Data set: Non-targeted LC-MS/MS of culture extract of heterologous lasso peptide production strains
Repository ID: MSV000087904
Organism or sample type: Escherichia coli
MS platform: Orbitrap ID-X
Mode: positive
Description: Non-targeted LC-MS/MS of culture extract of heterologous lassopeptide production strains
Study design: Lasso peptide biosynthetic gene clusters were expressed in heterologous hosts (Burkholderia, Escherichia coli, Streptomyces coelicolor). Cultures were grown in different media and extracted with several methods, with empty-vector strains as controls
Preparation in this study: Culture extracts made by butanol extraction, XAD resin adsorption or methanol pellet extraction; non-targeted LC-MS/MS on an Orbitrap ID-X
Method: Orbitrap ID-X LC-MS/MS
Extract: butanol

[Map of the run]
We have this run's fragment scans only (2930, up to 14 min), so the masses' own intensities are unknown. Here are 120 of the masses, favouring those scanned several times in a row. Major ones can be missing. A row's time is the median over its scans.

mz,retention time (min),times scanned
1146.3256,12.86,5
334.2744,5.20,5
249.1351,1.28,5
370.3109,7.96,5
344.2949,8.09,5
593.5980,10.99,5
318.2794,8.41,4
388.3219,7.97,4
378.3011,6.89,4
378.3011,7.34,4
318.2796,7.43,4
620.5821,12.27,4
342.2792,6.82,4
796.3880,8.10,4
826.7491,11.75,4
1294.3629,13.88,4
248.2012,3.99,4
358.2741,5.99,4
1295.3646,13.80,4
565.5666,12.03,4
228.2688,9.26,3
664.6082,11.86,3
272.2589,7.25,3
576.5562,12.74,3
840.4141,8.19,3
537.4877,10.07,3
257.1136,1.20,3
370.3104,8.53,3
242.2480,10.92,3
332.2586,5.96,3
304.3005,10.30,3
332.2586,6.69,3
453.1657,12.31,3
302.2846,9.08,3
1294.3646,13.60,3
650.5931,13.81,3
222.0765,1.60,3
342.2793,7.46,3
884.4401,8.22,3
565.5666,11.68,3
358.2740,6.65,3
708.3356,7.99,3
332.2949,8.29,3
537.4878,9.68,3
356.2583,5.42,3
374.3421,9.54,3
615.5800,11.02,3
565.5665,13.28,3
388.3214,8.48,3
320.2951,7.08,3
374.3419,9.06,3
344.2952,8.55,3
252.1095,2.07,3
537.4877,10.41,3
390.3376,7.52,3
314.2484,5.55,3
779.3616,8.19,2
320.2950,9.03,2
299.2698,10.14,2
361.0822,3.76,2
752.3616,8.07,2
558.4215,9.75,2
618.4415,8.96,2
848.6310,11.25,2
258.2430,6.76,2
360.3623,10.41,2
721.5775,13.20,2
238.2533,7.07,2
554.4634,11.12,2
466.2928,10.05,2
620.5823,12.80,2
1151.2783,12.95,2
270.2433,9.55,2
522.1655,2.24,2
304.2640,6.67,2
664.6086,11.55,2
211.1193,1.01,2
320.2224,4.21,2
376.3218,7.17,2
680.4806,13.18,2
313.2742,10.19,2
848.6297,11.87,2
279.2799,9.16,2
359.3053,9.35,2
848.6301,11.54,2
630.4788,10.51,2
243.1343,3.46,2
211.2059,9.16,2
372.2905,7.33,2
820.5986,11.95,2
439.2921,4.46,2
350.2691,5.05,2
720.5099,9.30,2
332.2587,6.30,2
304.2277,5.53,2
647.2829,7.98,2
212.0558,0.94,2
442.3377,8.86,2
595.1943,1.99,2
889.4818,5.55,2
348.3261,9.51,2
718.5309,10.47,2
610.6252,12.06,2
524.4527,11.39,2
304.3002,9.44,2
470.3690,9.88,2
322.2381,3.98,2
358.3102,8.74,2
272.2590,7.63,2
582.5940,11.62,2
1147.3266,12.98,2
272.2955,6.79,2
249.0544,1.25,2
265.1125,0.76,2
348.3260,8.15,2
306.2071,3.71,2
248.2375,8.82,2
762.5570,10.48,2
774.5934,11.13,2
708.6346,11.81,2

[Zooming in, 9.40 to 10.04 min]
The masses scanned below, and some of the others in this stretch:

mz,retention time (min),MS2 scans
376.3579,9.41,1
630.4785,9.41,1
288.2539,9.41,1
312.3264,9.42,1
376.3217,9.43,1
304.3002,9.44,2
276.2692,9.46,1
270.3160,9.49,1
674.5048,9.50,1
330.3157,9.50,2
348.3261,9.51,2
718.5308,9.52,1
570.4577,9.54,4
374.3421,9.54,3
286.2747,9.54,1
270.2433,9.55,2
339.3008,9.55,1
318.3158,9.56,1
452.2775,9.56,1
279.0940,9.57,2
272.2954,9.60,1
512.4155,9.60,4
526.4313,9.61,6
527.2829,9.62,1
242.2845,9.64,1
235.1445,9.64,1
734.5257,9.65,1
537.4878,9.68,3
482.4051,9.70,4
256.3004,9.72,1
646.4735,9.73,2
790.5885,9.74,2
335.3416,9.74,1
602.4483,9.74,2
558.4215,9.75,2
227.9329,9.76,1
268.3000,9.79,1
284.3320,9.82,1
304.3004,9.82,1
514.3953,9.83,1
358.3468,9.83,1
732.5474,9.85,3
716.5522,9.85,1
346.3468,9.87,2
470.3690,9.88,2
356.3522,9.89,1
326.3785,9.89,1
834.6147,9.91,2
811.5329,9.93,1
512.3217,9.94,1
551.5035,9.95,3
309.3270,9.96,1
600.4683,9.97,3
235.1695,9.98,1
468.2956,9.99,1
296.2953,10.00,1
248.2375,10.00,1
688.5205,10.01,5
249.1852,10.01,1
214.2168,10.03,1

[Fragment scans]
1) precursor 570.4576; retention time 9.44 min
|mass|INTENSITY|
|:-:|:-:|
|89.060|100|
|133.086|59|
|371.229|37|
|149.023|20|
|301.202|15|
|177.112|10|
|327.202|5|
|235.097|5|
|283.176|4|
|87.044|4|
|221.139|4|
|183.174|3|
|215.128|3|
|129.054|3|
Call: Ion C29H64NO9+, likely [M+NH4]+ of C29H60O9; structure open. (p = 0.93).
Peaks:
- 87.044 C4H7O2+
- 89.060 C4H9O2+
- 133.086 C6H13O3+
- 149.023 C8H5O3+
- 177.112 C8H17O4+
- 327.202 C14H31O8+
Chance of each structure for C29H60O9 [M+NH4]+:
- CCCCCCCCCCCC(C)OCCOCCOCCOCCOCCOCCOCCOCCO, p=26%
- CCCCCCCCCCCCCOCCOCCOCCOCCOCCOCCOCCOCCO, p=14%
- CCCCCCCCCCC(CC)OCCOCCOCCOCCOCCOCCOCCOCCO (in silico), p=4%
- CCCCCCC(CCCCCC)OCCOCCOCCOCCOCCOCCOCCOCCO (in silico), p=3%
- other, p=53%

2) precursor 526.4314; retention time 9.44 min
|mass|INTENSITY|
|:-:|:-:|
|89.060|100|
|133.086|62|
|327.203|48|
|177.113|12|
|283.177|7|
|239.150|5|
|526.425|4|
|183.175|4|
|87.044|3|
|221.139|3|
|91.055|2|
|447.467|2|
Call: Ion C27H60NO8+, likely [M+NH4]+ of C27H56O8; structure open. (p = 0.99).
Peaks:
- 239.150 C10H23O6+
- 526.425 C27H60NO8+ precursor
Chance of each structure for C27H56O8 [M+NH4]+:
- CCCCCCCCCCCCCOCCOCCOCCOCCOCCOCCOCCO, p=19%
- CCCCCCCCCCCC(C)OCCOCCOCCOCCOCCOCCOCCO (in silico), p=10%
- other, p=71%

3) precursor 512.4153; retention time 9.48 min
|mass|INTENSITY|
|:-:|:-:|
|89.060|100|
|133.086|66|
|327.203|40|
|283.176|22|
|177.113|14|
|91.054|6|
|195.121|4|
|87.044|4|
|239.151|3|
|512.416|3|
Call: Ion C26H58NO8+, likely [M+NH4]+ of C26H54O8; structure open. (p = 0.96). Likely class: Organooxygen compounds.
Peaks:
- 89.060 C4H9O2+
- 91.054 C7H7+
- 133.086 C6H13O3+
- 177.113 C8H17O4+
- 283.176 C12H27O7+
- 512.416 C26H58NO8+ precursor

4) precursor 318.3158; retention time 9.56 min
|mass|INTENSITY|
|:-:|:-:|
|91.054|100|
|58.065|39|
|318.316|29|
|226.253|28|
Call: Likely Benzalkonium, CCCCCCCCCCCCC[N+](C)(C)Cc1ccccc1 or a close isomer (C22H40N, [M]+). (p = 0.79).
Peaks:
- 58.065 C3H8N+
- 91.054 C7H7+
- 226.253 C15H32N+ loss of C7H8
- 318.316 C22H40N+ precursor

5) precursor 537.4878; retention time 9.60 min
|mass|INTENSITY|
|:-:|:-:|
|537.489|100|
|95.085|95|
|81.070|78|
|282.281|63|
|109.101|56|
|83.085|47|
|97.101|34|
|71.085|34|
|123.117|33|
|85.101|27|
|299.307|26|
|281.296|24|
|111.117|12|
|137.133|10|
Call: By mass alone: 123.117 C9H15+, 111.117 C8H15+, 109.101 C8H13+, 97.101 C7H13+, 95.085 C7H11+, 85.101 C6H13+, 83.085 C6H11+, 81.070 C6H9+, 71.085 C5H11+. No formula scored well. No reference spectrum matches.

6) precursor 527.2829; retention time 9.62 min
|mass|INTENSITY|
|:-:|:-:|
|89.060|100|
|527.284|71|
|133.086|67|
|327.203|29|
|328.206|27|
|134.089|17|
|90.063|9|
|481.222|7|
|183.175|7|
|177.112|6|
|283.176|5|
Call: Best ion formula, uncertain: C23H39N6O8+. This spectrum alone may not be enough to confirm it. (p = 0.64).
Peaks:
- 89.060 C4H9O2+
- 133.086 C6H13O3+
- 177.112 C8H17O4+
- 283.176 C13H23N4O3+
- 327.203 C15H27N4O4+
- 527.284 C23H39N6O8+ precursor

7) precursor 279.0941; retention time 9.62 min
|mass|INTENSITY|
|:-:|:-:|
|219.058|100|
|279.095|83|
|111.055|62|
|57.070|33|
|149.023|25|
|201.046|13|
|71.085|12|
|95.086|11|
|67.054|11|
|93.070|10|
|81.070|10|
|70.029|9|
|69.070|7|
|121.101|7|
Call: Best ion formula, uncertain: C18H16OP+. This scan alone may not settle the call.

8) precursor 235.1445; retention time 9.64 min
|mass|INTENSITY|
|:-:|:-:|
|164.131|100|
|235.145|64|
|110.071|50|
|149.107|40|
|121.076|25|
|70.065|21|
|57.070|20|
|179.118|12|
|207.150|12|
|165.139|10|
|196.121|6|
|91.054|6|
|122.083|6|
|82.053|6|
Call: Best ion formula, uncertain: C13H19N2O2+. (p = 0.81).
Peaks:
- 57.070 C4H9+ loss of C9H10N2O2
- 70.065 C4H8N+ loss of C9H11NO2
- 91.054 C7H7+ loss of C6H12N2O2
- 121.076 C7H9N2+ loss of C6H10O2
- 149.107 C9H13N2+ loss of C4H6O2
- 164.131 C10H16N2+•
- 165.139 C10H17N2+ loss of C3H2O2
- 179.118 C10H15N2O+ loss of C3H4O
- 207.150 C12H19N2O+ loss of CO
- 235.145 C13H19N2O2+ precursor

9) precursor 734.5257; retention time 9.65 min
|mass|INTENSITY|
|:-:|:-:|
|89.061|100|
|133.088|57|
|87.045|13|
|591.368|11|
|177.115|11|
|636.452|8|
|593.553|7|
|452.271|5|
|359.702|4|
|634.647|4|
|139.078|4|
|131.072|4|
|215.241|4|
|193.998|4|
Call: Best ion formula, uncertain: C35H76NO14+. This scan alone may not settle the call.

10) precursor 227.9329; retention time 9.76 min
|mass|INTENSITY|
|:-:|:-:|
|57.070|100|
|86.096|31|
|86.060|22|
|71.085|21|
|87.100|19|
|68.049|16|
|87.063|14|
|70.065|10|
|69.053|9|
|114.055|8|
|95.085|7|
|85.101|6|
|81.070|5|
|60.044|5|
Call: No formula scored well. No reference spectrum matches.

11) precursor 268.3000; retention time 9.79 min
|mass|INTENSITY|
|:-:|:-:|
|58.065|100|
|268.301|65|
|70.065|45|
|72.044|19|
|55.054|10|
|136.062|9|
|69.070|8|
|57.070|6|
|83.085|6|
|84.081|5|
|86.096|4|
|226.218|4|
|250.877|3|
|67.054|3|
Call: The ion is C18H38N+. (p = 0.91).
Peaks:
- 55.054 C4H7+
- 57.070 C4H9+
- 58.065 C3H8N+
- 69.070 C5H9+ loss of C13H29N
- 70.065 C4H8N+ loss of C14H30
- 83.085 C6H11+ loss of C12H27N
- 84.081 C5H10N+ loss of C13H28
- 86.096 C5H12N+ loss of C13H26
- 268.301 C18H38N+ precursor

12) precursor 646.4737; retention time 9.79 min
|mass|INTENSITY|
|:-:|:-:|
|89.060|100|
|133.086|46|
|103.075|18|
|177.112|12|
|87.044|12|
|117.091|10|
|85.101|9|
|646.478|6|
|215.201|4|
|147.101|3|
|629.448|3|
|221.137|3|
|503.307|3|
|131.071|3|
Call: Level 3: related to the [M+NH4]+ ion of Polidocanol, CCCCCCCCCCCCOCCOCCOCCOCCOCCOCCOCCOCCOCCO, with +CH2O2 (+46.0055 Da). (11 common, 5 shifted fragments) Formula C31H64O12, [M+NH4]+. The formula is firmer than the structure.
Peaks:
- 85.101 C6H13+
- 87.044 C4H7O2+
- 89.060 C4H9O2+
- 103.075 C5H11O2+
- 117.091 C6H13O2+
- 131.071 C6H11O3+
- 133.086 C6H13O3+
- 177.112 C8H17O4+
- 215.201 C13H27O2+
- 221.137 C10H21O5+
- 629.448 C31H65O12+ loss of NH3
- 646.478 C31H68NO12+ precursor

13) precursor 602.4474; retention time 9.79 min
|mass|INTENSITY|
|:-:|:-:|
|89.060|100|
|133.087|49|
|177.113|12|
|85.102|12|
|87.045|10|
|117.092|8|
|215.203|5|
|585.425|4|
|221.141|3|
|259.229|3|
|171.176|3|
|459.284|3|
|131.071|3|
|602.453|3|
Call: Ion C29H64NO11+, likely [M+NH4]+ of C29H60O11; structure open. This scan alone may not settle the call. (p = 0.92).
Peaks:
- 85.102 C6H13+
- 87.045 C4H7O2+
- 89.060 C4H9O2+
- 117.092 C6H13O2+
- 133.087 C6H13O3+
- 602.453 C29H64NO11+ precursor
Chance of each structure for C29H60O11 [M+NH4]+:
- CCCCCCCCCOCCOCCOCCOCCOCCOCCOCCOCCOCCOCCO, p=17%
- CCCCCCCC(C)OCCOCCOCCOCCOCCOCCOCCOCCOCCOCCO (in silico), p=3%
- other, p=80%

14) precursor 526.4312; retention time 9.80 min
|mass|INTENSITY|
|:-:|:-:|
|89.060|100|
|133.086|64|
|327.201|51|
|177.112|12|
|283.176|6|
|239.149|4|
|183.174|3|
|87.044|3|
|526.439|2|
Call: Ion C27H60NO8+, likely [M+NH4]+ of C27H56O8; structure open. (p = 0.99). Likely class: Organooxygen compounds.
Peaks:
- 283.176 C12H27O7+
- 327.201 C14H31O8+ loss of C13H29N
Chance of each structure for C27H56O8 [M+NH4]+:
- CCCCCCCCCCCCCOCCOCCOCCOCCOCCOCCOCCO, p=19%
- CCCCCCCCCCCC(C)OCCOCCOCCOCCOCCOCCOCCO (in silico), p=10%
- other, p=71%

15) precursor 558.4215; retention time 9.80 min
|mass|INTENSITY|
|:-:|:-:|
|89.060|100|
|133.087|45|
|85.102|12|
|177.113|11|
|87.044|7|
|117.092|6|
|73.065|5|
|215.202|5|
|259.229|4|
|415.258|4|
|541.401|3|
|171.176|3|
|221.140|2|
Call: The ion is C27H60NO10+. Another ion of the same compound would help confirm this. (p = 0.95).
Peaks:
- 73.065 C4H9O+
- 85.102 C6H13+
- 87.044 C4H7O2+
- 89.060 C4H9O2+
- 117.092 C6H13O2+
- 133.087 C6H13O3+

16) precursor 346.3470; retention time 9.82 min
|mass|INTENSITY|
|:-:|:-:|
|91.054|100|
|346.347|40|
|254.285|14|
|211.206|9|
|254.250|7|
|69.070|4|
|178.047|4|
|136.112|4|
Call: Ion C24H44N+, likely [M]+ of C24H44N; structure open. (p = 0.91).
Peaks:
- 91.054 C7H7+
- 346.347 C24H44N+ precursor
Chance of each structure for C24H44N [M]+:
- benzyl-dimethyl-pentadecylazanium, CCCCCCCCCCCCCCC[N+](C)(C)Cc1ccccc1, p=45%
- benzyl-bis(2-ethylhexyl)-methylazanium, CCCCC(CC)C[N+](C)(Cc1ccccc1)CC(CC)CCCC, p=3%
- other, p=52%

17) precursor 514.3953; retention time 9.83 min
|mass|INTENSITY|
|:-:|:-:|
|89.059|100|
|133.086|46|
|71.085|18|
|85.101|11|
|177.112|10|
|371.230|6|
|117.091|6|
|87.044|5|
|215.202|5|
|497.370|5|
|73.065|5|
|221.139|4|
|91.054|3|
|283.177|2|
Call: Ion C25H56NO9+, likely [M+NH4]+ of C25H52O9; structure open. (p = 0.94). Likely class: Organooxygen compounds.
Peaks:
- 71.085 C5H11+
- 73.065 C4H9O+
- 85.101 C6H13+
- 87.044 C4H7O2+
- 89.059 C4H9O2+
- 117.091 C6H13O2+
- 133.086 C6H13O3+
- 177.112 C8H17O4+
Chance of each structure for C25H52O9 [M+NH4]+:
- CCCCCCCCCOCCOCCOCCOCCOCCOCCOCCOCCO, p=46%
- CC(C)CCCCCCOCCOCCOCCOCCOCCOCCOCCOCCO (in silico), p=3%
- other, p=51%

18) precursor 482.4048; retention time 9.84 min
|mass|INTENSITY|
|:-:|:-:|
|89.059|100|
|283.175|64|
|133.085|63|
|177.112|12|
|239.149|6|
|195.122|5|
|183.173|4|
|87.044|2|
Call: Ion C25H56NO7+, likely [M+NH4]+ of C25H52O7; structure open. (p = 0.88).
Peaks:
- 195.122 C8H19O5+
- 239.149 C10H23O6+
- 283.175 C12H27O7+ loss of C13H29N
Chance of each structure for C25H52O7 [M+NH4]+:
- CCCCCCCCCCCCCOCCOCCOCCOCCOCCOCCO, p=27%
- CCCCCCCCCCCC(C)OCCOCCOCCOCCOCCOCCO (in silico), p=8%
- other, p=65%

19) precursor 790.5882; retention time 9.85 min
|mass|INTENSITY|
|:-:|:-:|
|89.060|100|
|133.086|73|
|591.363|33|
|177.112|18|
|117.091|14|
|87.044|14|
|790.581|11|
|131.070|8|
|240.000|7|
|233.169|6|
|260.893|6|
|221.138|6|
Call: Ion C39H84NO14+, likely [M+NH4]+ of C39H80O14; structure open. (p = 0.76).
Peaks:
- 87.044 C4H7O2+
- 89.060 C4H9O2+
- 117.091 C6H13O2+
- 131.070 C6H11O3+
- 133.086 C6H13O3+
- 177.112 C8H17O4+
- 221.138 C10H21O5+
- 790.581 C39H84NO14+ precursor

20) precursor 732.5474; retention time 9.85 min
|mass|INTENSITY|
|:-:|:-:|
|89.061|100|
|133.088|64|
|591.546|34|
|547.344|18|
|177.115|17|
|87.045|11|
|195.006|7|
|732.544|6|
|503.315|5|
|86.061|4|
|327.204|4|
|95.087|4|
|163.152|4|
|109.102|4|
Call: Best ion formula, uncertain: C36H78NO13+. This scan alone may not settle the call.

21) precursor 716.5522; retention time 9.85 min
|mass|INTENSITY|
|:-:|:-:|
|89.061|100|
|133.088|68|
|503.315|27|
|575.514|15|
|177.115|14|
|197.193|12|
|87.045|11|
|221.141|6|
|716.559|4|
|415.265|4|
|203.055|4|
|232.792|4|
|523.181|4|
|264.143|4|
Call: Best ion formula, uncertain: C36H78NO12+. This scan alone may not settle the call.

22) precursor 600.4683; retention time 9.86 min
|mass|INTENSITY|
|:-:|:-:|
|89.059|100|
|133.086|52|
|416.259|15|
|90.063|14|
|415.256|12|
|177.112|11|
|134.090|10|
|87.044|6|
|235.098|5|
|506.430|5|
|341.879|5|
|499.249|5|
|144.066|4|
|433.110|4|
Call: Likely Polidocanol, CCCCCCCCCCCCOCCOCCOCCOCCOCCOCCOCCOCCOCCO or a close isomer (C30H62O10, [M+NH4]+). (p = 0.83). Likely class: Organooxygen compounds.
Peaks:
- 87.044 C4H7O2+
- 89.059 C4H9O2+
- 133.086 C6H13O3+
- 177.112 C8H17O4+

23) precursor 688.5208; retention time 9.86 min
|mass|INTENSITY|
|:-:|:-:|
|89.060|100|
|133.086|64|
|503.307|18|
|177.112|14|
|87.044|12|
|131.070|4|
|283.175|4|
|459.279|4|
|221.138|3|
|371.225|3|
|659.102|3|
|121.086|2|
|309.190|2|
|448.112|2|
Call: Ion C34H74NO12+, likely [M+NH4]+ of C34H70O12; structure open. (p = 0.89).
Peaks:
- 87.044 C4H7O2+
- 89.060 C4H9O2+
- 131.070 C6H11O3+
- 133.086 C6H13O3+
- 177.112 C8H17O4+
- 283.175 C12H27O7+
- 503.307 C22H47O12+ loss of C12H27N
Chance of each structure for C34H70O12 [M+NH4]+:
- CCCCCCCCCCCCOCCOCCOCCOCCOCCOCCOCCOCCOCCOCCOCCO, p=36%
- CCCCCCCCCCC(C)OCCOCCOCCOCCOCCOCCOCCOCCOCCOCCOCCO (in silico), p=4%
- other, p=60%

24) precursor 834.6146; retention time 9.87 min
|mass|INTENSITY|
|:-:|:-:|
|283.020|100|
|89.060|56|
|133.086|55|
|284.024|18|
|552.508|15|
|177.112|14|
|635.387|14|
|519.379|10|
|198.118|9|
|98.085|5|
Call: By mass alone: 133.086 C6H13O3+, 89.060 C4H9O2+. Often a marker: 133.086 (polyethylene glycol unit), 89.060 (polyethylene glycol unit); isomers are possible. No formula scored well. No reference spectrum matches.

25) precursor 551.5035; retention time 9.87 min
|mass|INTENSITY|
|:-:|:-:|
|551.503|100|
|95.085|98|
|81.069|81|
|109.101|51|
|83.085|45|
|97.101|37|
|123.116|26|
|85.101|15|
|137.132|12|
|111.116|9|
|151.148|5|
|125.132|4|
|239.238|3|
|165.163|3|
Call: Best ion formula, uncertain: C35H67O4+. (p = 0.70).
Peaks:
- 81.069 C6H9+
- 83.085 C6H11+
- 85.101 C6H13+
- 95.085 C7H11+
- 97.101 C7H13+
- 109.101 C8H13+
- 111.116 C8H15+
- 123.116 C9H15+
- 125.132 C9H17+
- 137.132 C10H17+
- 151.148 C11H19+
- 551.503 C35H67O4+ precursor

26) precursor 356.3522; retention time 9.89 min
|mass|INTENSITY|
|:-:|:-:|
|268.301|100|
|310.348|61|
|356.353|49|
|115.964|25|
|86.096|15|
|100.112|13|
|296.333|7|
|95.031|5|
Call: Best ion formula, uncertain: C22H46NO2+. This scan alone may not settle the call.

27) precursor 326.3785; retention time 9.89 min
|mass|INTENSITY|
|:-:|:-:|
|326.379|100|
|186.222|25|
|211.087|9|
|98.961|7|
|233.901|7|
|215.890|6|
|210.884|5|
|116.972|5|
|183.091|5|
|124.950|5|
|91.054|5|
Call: Tentatively Didecyl-dimethylammonium, CCCCCCCCCC[N+](C)(C)CCCCCCCCCC or a related isomer (C22H48N, [M]+).

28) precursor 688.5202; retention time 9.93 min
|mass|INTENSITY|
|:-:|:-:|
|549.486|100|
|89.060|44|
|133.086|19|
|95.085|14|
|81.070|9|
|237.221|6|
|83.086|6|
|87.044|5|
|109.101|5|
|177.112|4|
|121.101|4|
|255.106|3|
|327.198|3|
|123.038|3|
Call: Best ion formula, uncertain: C34H74NO12+. This scan alone may not settle the call.

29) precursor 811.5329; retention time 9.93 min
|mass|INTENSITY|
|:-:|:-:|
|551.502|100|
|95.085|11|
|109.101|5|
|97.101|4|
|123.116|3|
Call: Ion C41H80O13P+, likely [M+H]+ of C41H79O13P; structure open. (p = 0.94). Likely class: Glycerophospholipids.
Peaks:
- 95.085 C7H11+
- 109.101 C8H13+
- 551.502 C35H67O4+

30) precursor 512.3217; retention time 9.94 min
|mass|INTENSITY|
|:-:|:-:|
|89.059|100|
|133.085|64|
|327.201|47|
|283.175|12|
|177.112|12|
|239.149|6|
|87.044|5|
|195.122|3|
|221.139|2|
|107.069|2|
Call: Best formula C25H47NO8 as [M+Na]+; not identified further.
Peaks:
- 87.044 C4H7O2+
- 89.059 C4H9O2+
- 133.085 C6H13O3+
- 177.112 C8H17O4+
- 239.149 C10H23O6+
- 283.175 C12H27O7+
- 327.201 C14H31O8+ loss of C11H16NNa

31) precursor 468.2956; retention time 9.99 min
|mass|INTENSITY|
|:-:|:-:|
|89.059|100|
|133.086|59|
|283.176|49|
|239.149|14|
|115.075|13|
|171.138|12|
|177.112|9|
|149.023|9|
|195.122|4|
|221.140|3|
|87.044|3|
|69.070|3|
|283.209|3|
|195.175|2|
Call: By mass alone: 133.086 C6H13O3+, 115.075 C6H11O2+, 89.059 C4H9O2+. Often a marker: 133.086 (polyethylene glycol unit), 89.059 (polyethylene glycol unit); isomers are possible. No formula scored well. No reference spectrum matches.

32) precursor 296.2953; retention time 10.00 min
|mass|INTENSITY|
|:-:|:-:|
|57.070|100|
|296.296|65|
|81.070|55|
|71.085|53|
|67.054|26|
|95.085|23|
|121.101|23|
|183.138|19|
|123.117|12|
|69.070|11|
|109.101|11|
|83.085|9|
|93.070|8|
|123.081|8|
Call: The ion is C19H38NO+. (p = 0.99).
Peaks:
- 57.070 C4H9+
- 67.054 C5H7+
- 69.070 C5H9+
- 71.085 C5H11+
- 81.070 C6H9+
- 83.085 C6H11+
- 93.070 C7H9+
- 95.085 C7H11+
- 109.101 C8H13+ loss of C11H25NO
- 121.101 C9H13+
- 123.081 C8H11O+
- 123.117 C9H15+ loss of C10H23NO
- 296.296 C19H38NO+ precursor

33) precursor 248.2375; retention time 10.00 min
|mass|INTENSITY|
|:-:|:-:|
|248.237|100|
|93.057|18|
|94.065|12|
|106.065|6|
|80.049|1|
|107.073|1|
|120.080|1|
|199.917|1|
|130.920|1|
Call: The ion is C17H30N+. (p = 1.00). Likely class: Pyridines and derivatives.
Peaks:
- 80.049 C5H6N+ loss of C12H24
- 93.057 C6H7N+•
- 94.065 C6H8N+ loss of C11H22
- 106.065 C7H8N+ loss of C10H22
- 120.080 C8H10N+ loss of C9H20
- 248.237 C17H30N+ precursor

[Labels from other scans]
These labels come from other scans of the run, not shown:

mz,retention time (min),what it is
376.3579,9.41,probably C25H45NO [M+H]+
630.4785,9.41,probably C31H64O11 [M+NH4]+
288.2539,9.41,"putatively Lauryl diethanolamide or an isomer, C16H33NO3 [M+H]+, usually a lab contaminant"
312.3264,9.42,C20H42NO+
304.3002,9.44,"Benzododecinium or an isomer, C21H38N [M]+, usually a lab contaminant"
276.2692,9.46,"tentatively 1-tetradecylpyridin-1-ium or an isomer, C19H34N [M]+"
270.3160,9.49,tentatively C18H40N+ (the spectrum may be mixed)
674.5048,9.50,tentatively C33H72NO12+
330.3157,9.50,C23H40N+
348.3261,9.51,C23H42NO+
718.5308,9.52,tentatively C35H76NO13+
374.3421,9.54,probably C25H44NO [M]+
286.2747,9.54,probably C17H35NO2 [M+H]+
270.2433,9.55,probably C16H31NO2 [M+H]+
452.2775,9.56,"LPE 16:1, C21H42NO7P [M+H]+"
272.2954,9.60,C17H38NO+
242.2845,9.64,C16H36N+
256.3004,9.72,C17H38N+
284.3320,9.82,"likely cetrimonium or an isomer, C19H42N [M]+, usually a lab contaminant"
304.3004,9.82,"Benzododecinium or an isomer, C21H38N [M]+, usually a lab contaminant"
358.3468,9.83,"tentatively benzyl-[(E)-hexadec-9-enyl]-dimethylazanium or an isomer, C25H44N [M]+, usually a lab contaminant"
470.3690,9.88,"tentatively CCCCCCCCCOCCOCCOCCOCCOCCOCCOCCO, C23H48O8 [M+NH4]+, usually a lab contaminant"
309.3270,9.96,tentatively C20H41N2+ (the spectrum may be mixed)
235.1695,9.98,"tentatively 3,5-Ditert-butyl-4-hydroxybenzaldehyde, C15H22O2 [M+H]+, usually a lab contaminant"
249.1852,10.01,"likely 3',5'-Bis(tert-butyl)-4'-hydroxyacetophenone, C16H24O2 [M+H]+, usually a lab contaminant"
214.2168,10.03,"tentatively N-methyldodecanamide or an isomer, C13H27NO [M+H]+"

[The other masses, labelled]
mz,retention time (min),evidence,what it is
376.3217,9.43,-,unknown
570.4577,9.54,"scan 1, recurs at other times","probably C29H60O9 [M+NH4]+ (perhaps background, or a peak's tail)"
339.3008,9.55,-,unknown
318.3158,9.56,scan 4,"likely Benzalkonium or an isomer, C22H40N [M]+, usually a lab contaminant"
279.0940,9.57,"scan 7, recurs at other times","tentatively C18H16OP+ (perhaps background, or a peak's tail)"
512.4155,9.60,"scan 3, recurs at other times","probably C26H54O8 [M+NH4]+ (perhaps background, or a peak's tail)"
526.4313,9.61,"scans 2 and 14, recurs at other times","probably C27H56O8 [M+NH4]+ (perhaps background, or a peak's tail)"
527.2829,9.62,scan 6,tentatively C23H39N6O8+
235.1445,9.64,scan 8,tentatively C13H19N2O2+
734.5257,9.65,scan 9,tentatively C35H76NO14+
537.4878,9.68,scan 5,unknown
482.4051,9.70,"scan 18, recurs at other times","probably C25H52O7 [M+NH4]+ (perhaps background, or a peak's tail)"
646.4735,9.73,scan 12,"probably C31H64O12 [M+NH4]+, in a PEG-type series, so probably a contaminant"
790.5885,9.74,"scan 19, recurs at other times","probably C39H80O14 [M+NH4]+ (perhaps background, or a peak's tail)"
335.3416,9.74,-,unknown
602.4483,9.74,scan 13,"probably C29H60O11 [M+NH4]+, in a PEG-type series, so probably a contaminant"
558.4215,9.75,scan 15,"probably C27H60NO10+, in a PEG-type series, so probably a contaminant"
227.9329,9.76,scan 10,unknown
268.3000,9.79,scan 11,C18H38N+
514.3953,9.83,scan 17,"probably C25H52O9 [M+NH4]+, in a PEG-type series, so probably a contaminant"
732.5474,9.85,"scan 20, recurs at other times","tentatively C36H78NO13+ (perhaps background, or a peak's tail)"
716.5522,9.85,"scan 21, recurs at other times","tentatively C36H78NO12+ (perhaps background, or a peak's tail)"
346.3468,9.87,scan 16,probably C24H44N [M]+
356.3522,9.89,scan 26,tentatively C22H46NO2+
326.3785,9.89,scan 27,"tentatively Didecyl-dimethylammonium or an isomer, C22H48N [M]+, usually a lab contaminant"
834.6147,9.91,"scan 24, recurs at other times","unknown (perhaps background, or a peak's tail)"
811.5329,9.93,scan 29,probably C41H79O13P [M+H]+
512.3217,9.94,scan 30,probably C25H47NO8 [M+Na]+
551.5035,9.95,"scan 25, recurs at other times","tentatively C35H67O4+ (perhaps background, or a peak's tail)"
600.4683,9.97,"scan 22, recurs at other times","likely Polidocanol or an isomer, C30H62O10 [M+NH4]+, usually a lab contaminant (perhaps background, or a peak's tail)"
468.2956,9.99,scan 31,unknown
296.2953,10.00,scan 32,C19H38NO+
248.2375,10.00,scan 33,C17H30N+
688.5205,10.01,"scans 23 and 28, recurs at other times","probably C34H70O12 [M+NH4]+ (perhaps background, or a peak's tail)"